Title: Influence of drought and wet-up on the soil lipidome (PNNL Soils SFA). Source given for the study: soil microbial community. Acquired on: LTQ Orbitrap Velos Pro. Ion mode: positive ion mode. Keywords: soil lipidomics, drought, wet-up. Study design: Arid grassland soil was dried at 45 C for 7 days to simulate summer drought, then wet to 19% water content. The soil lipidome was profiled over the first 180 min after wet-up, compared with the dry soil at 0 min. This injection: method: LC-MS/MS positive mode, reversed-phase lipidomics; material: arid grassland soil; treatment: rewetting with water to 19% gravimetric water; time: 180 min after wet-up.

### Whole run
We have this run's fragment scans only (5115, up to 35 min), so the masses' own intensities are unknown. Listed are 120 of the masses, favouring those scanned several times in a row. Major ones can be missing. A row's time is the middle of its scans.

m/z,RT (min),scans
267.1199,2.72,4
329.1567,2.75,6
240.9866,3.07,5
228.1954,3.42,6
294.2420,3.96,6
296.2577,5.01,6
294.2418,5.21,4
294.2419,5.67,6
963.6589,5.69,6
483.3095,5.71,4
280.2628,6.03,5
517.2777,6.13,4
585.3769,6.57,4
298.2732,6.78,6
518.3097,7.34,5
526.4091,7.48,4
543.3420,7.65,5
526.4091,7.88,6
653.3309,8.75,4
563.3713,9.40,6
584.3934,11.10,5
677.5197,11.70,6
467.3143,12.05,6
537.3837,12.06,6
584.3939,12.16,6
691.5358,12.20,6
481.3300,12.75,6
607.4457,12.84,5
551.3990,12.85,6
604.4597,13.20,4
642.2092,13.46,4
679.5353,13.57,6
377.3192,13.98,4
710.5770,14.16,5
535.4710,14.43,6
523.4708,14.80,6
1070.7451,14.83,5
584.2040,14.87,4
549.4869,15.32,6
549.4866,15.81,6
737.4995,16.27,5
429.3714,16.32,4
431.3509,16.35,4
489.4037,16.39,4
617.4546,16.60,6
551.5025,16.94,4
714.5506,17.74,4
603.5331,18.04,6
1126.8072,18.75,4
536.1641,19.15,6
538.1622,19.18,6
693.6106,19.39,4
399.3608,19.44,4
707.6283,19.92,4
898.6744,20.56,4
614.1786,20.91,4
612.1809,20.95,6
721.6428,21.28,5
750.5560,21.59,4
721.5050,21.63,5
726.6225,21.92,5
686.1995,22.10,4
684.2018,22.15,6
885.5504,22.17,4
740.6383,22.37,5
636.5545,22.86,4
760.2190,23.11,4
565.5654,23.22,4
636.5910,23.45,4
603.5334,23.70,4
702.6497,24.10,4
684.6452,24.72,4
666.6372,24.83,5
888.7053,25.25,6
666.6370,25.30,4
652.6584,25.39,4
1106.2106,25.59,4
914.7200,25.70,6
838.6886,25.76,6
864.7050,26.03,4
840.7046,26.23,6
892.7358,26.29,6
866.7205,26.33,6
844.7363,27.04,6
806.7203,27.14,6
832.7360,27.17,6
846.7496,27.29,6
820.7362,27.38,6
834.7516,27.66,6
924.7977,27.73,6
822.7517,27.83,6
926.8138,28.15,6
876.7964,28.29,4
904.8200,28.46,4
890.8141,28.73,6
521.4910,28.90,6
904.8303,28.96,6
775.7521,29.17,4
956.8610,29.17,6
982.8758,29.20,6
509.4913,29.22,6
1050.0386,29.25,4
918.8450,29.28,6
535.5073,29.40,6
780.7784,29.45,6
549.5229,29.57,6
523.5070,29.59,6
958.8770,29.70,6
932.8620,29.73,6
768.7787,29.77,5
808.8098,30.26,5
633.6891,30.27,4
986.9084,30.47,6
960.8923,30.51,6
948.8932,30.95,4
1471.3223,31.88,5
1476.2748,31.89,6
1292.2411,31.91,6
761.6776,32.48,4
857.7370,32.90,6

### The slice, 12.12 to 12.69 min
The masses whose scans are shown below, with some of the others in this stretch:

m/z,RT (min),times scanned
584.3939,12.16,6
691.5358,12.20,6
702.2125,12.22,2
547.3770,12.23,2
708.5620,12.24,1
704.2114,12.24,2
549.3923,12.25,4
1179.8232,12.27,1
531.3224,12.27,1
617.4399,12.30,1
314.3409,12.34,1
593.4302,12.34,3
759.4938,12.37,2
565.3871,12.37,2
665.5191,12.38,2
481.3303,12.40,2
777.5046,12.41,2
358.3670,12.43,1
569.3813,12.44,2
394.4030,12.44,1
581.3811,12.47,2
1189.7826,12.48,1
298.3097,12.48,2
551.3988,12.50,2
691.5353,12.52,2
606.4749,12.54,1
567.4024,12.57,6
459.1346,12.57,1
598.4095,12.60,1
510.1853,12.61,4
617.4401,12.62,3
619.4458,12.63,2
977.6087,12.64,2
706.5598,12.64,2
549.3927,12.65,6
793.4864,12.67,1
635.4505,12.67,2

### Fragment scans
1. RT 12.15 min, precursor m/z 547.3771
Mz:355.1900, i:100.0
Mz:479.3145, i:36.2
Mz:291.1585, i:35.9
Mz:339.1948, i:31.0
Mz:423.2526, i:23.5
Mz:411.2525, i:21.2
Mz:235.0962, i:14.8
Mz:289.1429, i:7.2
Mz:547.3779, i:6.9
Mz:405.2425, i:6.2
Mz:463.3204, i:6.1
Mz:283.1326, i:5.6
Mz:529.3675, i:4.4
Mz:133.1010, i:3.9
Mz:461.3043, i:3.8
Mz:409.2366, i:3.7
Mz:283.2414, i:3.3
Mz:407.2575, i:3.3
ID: Ion formula probably C36H51O4+. Another ion of the same compound would help confirm this. (p = 0.67).
Peak assignments: 235.0962 = C13H15O4+ | 283.1326 = C18H19O3+ | 289.1429 = C17H21O4+ | 291.1585 = C17H23O4+ | 339.1948 = C22H27O3+ | 355.1900 = C22H27O4+ | 405.2425 = C27H33O3+ | 411.2525 = C26H35O4+ | 423.2526 = C27H35O4+ | 463.3204 = C31H43O3+ | 479.3145 = C31H43O4+ | 529.3675 = C36H49O3+ | 547.3779 = C36H51O4+ precursor

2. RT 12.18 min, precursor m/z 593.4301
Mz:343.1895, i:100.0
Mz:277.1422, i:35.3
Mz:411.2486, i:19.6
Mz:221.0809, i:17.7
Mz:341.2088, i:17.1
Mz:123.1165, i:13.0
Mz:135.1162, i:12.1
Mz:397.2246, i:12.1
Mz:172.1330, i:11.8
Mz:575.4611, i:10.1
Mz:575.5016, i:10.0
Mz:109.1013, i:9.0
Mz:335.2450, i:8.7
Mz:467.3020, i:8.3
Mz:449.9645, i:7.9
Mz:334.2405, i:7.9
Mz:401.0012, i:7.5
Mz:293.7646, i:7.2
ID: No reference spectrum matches. Ranked ion formulas (unconfirmed): C37H57N2O4+, score 0.23. Low-mass fragments fit 172.1330 C9H18NO2+, 135.1162 C10H15+, 123.1165 C9H15+, 109.1013 C8H13+.

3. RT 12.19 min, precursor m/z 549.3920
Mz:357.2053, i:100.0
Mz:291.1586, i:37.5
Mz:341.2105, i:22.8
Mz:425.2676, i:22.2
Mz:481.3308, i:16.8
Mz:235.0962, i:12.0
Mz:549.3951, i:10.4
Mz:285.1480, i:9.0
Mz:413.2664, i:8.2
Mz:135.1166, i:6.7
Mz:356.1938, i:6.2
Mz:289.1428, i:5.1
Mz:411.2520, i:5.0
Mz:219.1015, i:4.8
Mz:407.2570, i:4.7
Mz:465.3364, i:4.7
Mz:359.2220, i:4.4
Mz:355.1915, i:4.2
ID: Ion formula probably C36H53O4+. (p = 0.79). Likely class: Prenol lipids.
Peak assignments: 135.1166 = C10H15+ | 219.1015 = C13H15O3+ | 235.0962 = C13H15O4+ | 285.1480 = C18H21O3+ | 289.1428 = C17H21O4+ | 291.1586 = C17H23O4+ | 341.2105 = C22H29O3+ | 357.2053 = C22H29O4+ | 359.2220 = C22H31O4+ | 407.2570 = C27H35O3+ | 411.2520 = C26H35O4+ | 413.2664 = C26H37O4+ | 425.2676 = C27H37O4+ | 465.3364 = C31H45O3+ | 481.3308 = C31H45O4+ | 549.3951 = C36H53O4+ precursor

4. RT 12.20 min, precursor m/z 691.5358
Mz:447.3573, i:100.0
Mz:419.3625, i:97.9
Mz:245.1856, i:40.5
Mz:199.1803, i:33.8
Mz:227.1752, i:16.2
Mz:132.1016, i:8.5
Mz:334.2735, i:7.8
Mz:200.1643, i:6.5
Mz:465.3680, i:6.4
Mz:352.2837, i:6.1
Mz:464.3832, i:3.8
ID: Ion formula probably C39H71N4O6+. (p = 0.54).
Peak assignments: 132.1016 = C6H14NO2+ | 199.1803 = C11H23N2O+ | 200.1643 = C11H22NO2+ | 227.1752 = C12H23N2O2+ | 245.1856 = C12H25N2O3+ | 334.2735 = C21H36NO2+ | 352.2837 = C21H38NO3+ | 419.3625 = C26H47N2O2+ | 447.3573 = C27H47N2O3+ | 465.3680 = C27H49N2O4+

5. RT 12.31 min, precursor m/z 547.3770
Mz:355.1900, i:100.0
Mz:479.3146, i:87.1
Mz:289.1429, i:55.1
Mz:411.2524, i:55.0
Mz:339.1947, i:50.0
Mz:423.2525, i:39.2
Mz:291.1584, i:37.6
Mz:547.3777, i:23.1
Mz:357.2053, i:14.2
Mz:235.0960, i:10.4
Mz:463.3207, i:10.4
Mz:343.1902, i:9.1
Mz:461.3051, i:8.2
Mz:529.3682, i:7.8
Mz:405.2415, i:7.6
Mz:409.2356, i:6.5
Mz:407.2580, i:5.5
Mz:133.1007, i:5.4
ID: Ion formula probably C36H51O4+. Another ion of the same compound would help confirm this. (p = 0.79).
Peak assignments: 133.1007 = C10H13+ | 235.0960 = C13H15O4+ | 289.1429 = C17H21O4+ | 291.1584 = C17H23O4+ | 339.1947 = C22H27O3+ | 343.1902 = C21H27O4+ | 355.1900 = C22H27O4+ | 357.2053 = C22H29O4+ | 405.2415 = C27H33O3+ | 407.2580 = C27H35O3+ | 409.2356 = C26H33O4+ | 411.2524 = C26H35O4+ | 423.2525 = C27H35O4+ | 461.3051 = C31H41O3+ | 463.3207 = C31H43O3+ | 479.3146 = C31H43O4+ | 529.3682 = C36H49O3+ | 547.3777 = C36H51O4+ precursor

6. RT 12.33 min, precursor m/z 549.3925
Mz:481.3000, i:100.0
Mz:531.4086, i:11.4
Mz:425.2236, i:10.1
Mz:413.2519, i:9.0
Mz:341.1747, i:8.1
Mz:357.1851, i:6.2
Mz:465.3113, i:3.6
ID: Ion formula probably C36H53O4+. A better scan would help confirm this. Much of the strong signal is not assigned to this ion.

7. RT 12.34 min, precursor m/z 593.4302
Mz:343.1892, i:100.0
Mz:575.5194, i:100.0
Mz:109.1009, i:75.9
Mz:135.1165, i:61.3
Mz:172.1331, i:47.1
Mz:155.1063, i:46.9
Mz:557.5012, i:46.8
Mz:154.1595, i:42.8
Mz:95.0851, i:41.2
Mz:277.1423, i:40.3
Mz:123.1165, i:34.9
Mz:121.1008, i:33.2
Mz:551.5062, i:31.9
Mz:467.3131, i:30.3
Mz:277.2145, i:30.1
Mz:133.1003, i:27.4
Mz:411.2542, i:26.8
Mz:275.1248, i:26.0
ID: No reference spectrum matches. Formula: undetermined. Low-mass fragments fit 172.1331 C9H18NO2+, 155.1063 C9H15O2+, 135.1165 C10H15+, 133.1003 C10H13+, 123.1165 C9H15+, 121.1008 C9H13+, 109.1009 C8H13+, 95.0851 C7H11+.

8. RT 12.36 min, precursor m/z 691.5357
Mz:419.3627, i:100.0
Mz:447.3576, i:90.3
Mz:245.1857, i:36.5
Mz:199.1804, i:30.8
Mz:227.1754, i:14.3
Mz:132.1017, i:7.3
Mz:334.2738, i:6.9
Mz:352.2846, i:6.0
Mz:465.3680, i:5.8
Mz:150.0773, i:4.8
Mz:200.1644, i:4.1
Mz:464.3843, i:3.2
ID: Ion formula probably C39H71N4O6+. (p = 0.54).
Peak assignments: 132.1017 = C6H14NO2+ | 199.1804 = C11H23N2O+ | 200.1644 = C11H22NO2+ | 227.1754 = C12H23N2O2+ | 245.1857 = C12H25N2O3+ | 334.2738 = C21H36NO2+ | 352.2846 = C21H38NO3+ | 419.3627 = C26H47N2O2+ | 447.3576 = C27H47N2O3+ | 465.3680 = C27H49N2O4+

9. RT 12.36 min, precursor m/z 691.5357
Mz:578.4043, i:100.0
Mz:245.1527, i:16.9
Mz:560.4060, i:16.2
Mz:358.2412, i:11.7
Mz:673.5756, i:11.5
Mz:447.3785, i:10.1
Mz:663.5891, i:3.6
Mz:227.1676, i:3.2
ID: Reads as inorganic or metal-containing ion. A better scan would help confirm this. (p = 0.78)

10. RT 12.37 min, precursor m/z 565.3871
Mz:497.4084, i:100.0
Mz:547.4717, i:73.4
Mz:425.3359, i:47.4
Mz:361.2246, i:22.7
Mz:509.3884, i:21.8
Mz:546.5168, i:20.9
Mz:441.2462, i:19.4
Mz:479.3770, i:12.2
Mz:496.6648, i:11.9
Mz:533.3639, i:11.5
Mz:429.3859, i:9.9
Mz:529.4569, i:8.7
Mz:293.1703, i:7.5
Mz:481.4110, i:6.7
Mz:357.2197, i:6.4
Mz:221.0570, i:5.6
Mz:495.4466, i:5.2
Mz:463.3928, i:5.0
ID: Ion formula probably C36H53O5+. A better scan would help confirm this. Much of the strong signal is not assigned to this ion.

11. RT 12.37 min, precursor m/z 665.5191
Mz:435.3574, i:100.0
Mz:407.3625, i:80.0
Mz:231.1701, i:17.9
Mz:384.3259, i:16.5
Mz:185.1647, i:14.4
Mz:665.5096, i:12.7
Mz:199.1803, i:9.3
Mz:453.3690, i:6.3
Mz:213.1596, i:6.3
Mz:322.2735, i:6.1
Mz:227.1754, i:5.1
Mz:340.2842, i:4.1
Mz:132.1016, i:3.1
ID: Ion C37H69N4O6+, likely [M+H]+ of C37H68N4O6; structure open. (p = 0.86).
Peak assignments: 185.1647 = C10H21N2O+ | 199.1803 = C11H23N2O+ | 213.1596 = C11H21N2O2+ | 227.1754 = C12H23N2O2+ | 231.1701 = C11H23N2O3+ | 322.2735 = C20H36NO2+ | 340.2842 = C20H38NO3+ | 384.3259 = C26H42NO+ | 407.3625 = C25H47N2O2+ | 435.3574 = C26H47N2O3+ | 453.3690 = C26H49N2O4+

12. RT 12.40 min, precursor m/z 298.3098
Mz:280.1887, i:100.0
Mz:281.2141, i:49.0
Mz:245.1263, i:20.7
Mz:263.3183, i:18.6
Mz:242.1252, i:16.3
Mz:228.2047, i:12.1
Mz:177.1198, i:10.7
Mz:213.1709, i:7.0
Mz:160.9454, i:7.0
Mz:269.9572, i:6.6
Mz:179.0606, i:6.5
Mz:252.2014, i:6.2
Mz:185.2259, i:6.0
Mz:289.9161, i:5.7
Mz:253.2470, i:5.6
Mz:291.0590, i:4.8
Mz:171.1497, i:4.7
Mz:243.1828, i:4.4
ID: Ion formula probably C19H40NO+.

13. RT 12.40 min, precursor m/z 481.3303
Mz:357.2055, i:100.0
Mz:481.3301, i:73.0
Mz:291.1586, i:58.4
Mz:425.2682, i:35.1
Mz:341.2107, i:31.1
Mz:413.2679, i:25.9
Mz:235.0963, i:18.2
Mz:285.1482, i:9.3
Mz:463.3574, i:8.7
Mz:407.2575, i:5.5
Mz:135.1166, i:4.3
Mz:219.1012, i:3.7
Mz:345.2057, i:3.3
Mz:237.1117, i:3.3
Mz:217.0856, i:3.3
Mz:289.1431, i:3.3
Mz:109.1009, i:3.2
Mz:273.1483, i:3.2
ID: Ion formula probably C31H45O4+. (p = 0.88).
Peak assignments: 135.1166 = C10H15+ | 235.0963 = C13H15O4+ | 285.1482 = C18H21O3+ | 291.1586 = C17H23O4+ | 341.2107 = C22H29O3+ | 357.2055 = C22H29O4+ | 407.2575 = C27H35O3+ | 413.2679 = C26H37O4+ | 425.2682 = C27H37O4+ | 481.3301 = C31H45O4+ precursor

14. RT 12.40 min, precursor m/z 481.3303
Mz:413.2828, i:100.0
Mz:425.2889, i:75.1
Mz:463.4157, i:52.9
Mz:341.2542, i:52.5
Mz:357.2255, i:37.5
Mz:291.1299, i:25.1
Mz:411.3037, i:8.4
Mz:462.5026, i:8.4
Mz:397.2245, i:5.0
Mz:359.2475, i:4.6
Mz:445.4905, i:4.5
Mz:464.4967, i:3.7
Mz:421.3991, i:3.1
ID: Ion formula probably C31H45O4+. A better scan would help confirm this. Much of the strong signal is not assigned to this ion.

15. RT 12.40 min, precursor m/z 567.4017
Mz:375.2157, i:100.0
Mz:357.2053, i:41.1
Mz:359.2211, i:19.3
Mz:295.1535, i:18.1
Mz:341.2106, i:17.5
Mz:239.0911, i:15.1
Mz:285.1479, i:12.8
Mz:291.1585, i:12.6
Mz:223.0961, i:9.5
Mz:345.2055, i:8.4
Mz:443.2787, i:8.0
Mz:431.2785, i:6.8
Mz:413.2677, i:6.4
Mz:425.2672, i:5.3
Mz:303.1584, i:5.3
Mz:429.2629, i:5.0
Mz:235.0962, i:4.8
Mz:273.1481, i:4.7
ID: Ion C36H55O5+, likely [M+H]+ of C36H54O5; structure open. (p = 0.90). Likely class: Prenol lipids.
Peak assignments: 223.0961 = C12H15O4+ | 235.0962 = C13H15O4+ | 239.0911 = C12H15O5+ | 273.1481 = C17H21O3+ | 285.1479 = C18H21O3+ | 291.1585 = C17H23O4+ | 295.1535 = C16H23O5+ | 303.1584 = C18H23O4+ | 341.2106 = C22H29O3+ | 345.2055 = C21H29O4+ | 357.2053 = C22H29O4+ | 359.2211 = C22H31O4+ | 375.2157 = C22H31O5+ | 413.2677 = C26H37O4+ | 425.2672 = C27H37O4+ | 429.2629 = C26H37O5+ | 431.2785 = C26H39O5+ | 443.2787 = C27H39O5+
Chance of each structure for C36H54O5 [M+H]+: 0.06 CCC(C)C(=O)C12C(=O)C3(CC=C(C)CCC=C(C)C)CC(CC(C(C)(C)O)C(CC=C(C)C)(C3=O)C1=O)C2(C)C | 0.04 CCC(C)C(=O)C1C(=O)C2(CC=C(C)C)OC(=O)C(CC=C(C)CCC=C(C)C)(CC(CC=C(C)C)C1(C)C)C2=O | 0.90 something else

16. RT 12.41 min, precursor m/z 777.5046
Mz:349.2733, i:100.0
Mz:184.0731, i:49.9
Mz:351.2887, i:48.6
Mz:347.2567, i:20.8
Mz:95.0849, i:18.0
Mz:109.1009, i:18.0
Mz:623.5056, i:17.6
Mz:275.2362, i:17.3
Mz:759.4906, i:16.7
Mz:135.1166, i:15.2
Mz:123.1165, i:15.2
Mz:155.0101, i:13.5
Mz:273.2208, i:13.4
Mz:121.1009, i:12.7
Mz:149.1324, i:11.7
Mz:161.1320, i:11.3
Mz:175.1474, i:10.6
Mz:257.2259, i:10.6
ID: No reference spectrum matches. Formula: undetermined. Low-mass fragments fit 161.1320 C12H17+, 149.1324 C11H17+, 135.1166 C10H15+, 123.1165 C9H15+, 121.1009 C9H13+, 109.1009 C8H13+, 95.0849 C7H11+.

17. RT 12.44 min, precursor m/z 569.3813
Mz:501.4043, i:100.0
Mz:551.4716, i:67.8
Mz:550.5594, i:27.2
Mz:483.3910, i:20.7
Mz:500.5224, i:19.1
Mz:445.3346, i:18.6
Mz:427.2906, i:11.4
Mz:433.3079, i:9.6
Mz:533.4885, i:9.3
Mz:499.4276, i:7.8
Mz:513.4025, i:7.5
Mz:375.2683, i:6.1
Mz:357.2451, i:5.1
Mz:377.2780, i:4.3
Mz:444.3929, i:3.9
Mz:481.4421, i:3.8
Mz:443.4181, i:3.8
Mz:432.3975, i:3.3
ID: Composition C35H53O6+; not identified further. A better scan would help confirm this. Much of the strong signal is not assigned to this ion.

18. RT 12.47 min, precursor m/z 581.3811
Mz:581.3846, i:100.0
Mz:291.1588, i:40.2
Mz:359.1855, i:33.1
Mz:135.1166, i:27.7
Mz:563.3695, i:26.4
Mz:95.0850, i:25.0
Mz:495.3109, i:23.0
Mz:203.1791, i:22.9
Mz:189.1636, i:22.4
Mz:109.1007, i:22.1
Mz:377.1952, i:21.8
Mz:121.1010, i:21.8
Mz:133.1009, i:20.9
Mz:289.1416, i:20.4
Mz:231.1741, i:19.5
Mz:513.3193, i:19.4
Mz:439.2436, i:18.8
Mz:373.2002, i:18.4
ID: Ion formula probably C36H53O6+. (p = 0.70).
Peak assignments: 95.0850 = C7H11+ | 109.1007 = C8H13+ | 121.1010 = C9H13+ | 133.1009 = C10H13+ | 135.1166 = C10H15+ | 189.1636 = C14H21+ | 203.1791 = C15H23+ | 231.1741 = C16H23O+ | 289.1416 = C17H21O4+ | 291.1588 = C17H23O4+ | 359.1855 = C21H27O5+ | 373.2002 = C22H29O5+ | 377.1952 = C21H29O6+ | 495.3109 = C31H43O5+ | 513.3193 = C31H45O6+ | 563.3695 = C36H51O5+ | 581.3846 = C36H53O6+ precursor

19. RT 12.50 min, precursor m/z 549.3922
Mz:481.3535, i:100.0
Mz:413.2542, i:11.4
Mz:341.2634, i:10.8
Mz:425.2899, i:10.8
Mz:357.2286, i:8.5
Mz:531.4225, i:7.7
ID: Ion formula probably C36H53O4+. A better scan would help confirm this. Much of the strong signal is not assigned to this ion.

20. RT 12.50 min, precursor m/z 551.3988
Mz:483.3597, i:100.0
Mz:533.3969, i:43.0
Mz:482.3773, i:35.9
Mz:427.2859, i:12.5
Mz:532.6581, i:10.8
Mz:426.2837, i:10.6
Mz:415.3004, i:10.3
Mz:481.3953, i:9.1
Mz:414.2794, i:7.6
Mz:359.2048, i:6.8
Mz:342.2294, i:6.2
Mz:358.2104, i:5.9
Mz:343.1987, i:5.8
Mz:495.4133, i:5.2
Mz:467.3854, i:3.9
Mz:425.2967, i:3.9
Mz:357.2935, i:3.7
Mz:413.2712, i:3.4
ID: Ion formula probably C36H53O4+. What was isolated is the M+2 isotope of that ion.

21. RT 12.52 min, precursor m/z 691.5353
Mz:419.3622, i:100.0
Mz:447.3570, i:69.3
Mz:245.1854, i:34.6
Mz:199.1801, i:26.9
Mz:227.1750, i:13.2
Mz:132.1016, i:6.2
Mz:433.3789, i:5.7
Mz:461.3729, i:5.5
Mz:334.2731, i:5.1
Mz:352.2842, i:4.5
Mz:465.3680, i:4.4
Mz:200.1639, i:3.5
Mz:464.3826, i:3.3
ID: Ion formula probably C39H71N4O6+. (p = 0.54).
Peak assignments: 132.1016 = C6H14NO2+ | 199.1801 = C11H23N2O+ | 227.1750 = C12H23N2O2+ | 245.1854 = C12H25N2O3+ | 334.2731 = C21H36NO2+ | 352.2842 = C21H38NO3+ | 419.3622 = C26H47N2O2+ | 433.3789 = C27H49N2O2+ | 447.3570 = C27H47N2O3+ | 461.3729 = C28H49N2O3+ | 465.3680 = C27H49N2O4+

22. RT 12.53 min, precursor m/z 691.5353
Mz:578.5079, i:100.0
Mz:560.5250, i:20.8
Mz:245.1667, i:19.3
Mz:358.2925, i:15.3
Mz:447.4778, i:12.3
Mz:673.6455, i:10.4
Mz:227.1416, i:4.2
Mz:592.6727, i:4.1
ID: Reads as inorganic or metal-containing ion. (p = 0.80)

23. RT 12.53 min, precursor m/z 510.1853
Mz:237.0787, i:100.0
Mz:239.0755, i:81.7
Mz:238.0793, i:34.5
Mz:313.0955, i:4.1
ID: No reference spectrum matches. Ranked ion formulas (unconfirmed): C26H28N3O8+, score 0.33.

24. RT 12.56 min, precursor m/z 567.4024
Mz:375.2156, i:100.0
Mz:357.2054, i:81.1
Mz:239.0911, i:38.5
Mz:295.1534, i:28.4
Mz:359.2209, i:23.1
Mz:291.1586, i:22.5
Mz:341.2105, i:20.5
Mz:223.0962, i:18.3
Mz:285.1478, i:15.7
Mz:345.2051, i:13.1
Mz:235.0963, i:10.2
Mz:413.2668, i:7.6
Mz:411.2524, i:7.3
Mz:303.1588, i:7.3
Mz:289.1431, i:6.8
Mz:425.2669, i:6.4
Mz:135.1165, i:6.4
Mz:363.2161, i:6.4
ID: Ion C36H55O5+, likely [M+H]+ of C36H54O5; structure open. (p = 0.90). Likely class: Prenol lipids.
Peak assignments: 135.1165 = C10H15+ | 223.0962 = C12H15O4+ | 235.0963 = C13H15O4+ | 239.0911 = C12H15O5+ | 285.1478 = C18H21O3+ | 289.1431 = C17H21O4+ | 291.1586 = C17H23O4+ | 295.1534 = C16H23O5+ | 303.1588 = C18H23O4+ | 341.2105 = C22H29O3+ | 345.2051 = C21H29O4+ | 357.2054 = C22H29O4+ | 359.2209 = C22H31O4+ | 363.2161 = C21H31O5+ | 375.2156 = C22H31O5+ | 411.2524 = C26H35O4+ | 413.2668 = C26H37O4+ | 425.2669 = C27H37O4+
Chance of each structure for C36H54O5 [M+H]+: 0.06 CCC(C)C(=O)C12C(=O)C3(CC=C(C)CCC=C(C)C)CC(CC(C(C)(C)O)C(CC=C(C)C)(C3=O)C1=O)C2(C)C | 0.04 CCC(C)C(=O)C1C(=O)C2(CC=C(C)C)OC(=O)C(CC=C(C)CCC=C(C)C)(CC(CC=C(C)C)C1(C)C)C2=O | 0.90 something else

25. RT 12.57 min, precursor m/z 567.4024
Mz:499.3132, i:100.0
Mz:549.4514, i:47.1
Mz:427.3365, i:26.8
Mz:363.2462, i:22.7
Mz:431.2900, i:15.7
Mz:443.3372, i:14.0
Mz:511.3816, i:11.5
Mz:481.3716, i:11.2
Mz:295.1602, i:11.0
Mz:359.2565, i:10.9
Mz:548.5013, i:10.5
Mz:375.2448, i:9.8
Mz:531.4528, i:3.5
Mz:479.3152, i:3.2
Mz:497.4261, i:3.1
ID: Ion formula probably C36H55O5+. A better scan would help confirm this. Much of the strong signal is not assigned to this ion.

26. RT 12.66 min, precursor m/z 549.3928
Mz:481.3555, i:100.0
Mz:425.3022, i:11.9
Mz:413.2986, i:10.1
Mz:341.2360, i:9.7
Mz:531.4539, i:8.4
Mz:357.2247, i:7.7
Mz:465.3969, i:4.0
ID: Ion formula probably C36H53O4+. A better scan would help confirm this. Much of the strong signal is not assigned to this ion.

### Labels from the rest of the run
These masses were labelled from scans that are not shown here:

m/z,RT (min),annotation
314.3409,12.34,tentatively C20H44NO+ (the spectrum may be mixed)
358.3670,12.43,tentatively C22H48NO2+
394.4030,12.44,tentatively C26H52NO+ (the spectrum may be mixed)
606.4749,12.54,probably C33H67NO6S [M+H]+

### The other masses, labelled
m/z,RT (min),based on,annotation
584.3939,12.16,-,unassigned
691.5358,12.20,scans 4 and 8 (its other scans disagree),tentatively C39H71N4O6+
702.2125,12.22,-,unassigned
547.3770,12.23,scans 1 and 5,tentatively C36H51O4+
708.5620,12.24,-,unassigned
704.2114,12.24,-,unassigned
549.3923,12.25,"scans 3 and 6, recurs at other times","tentatively C36H53O4+ (perhaps background, or a peak's tail)"
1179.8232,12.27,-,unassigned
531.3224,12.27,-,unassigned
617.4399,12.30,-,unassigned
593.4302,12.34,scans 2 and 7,unassigned
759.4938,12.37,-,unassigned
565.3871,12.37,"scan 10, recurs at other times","tentatively C36H53O5+ (the spectrum may be mixed) (perhaps background, or a peak's tail)"
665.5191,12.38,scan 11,probably C37H68N4O6 [M+H]+
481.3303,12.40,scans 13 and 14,tentatively C31H45O4+
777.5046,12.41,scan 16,unassigned
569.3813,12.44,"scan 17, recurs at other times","probably C35H53O6+ (the spectrum may be mixed) (perhaps background, or a peak's tail)"
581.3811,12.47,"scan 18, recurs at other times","tentatively C36H53O6+ (perhaps background, or a peak's tail)"
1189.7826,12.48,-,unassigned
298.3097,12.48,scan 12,tentatively C19H40NO+
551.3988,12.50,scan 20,perhaps an isotope peak of C36H53O4+
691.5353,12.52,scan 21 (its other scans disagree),tentatively C39H71N4O6+
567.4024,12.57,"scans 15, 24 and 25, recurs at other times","probably C36H54O5 [M+H]+ (perhaps background, or a peak's tail)"
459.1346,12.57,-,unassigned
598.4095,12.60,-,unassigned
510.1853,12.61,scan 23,unassigned
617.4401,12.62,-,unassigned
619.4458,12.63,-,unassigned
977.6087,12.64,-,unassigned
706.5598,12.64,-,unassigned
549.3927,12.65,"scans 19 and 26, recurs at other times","tentatively C36H53O4+ (the spectrum may be mixed) (perhaps background, or a peak's tail)"
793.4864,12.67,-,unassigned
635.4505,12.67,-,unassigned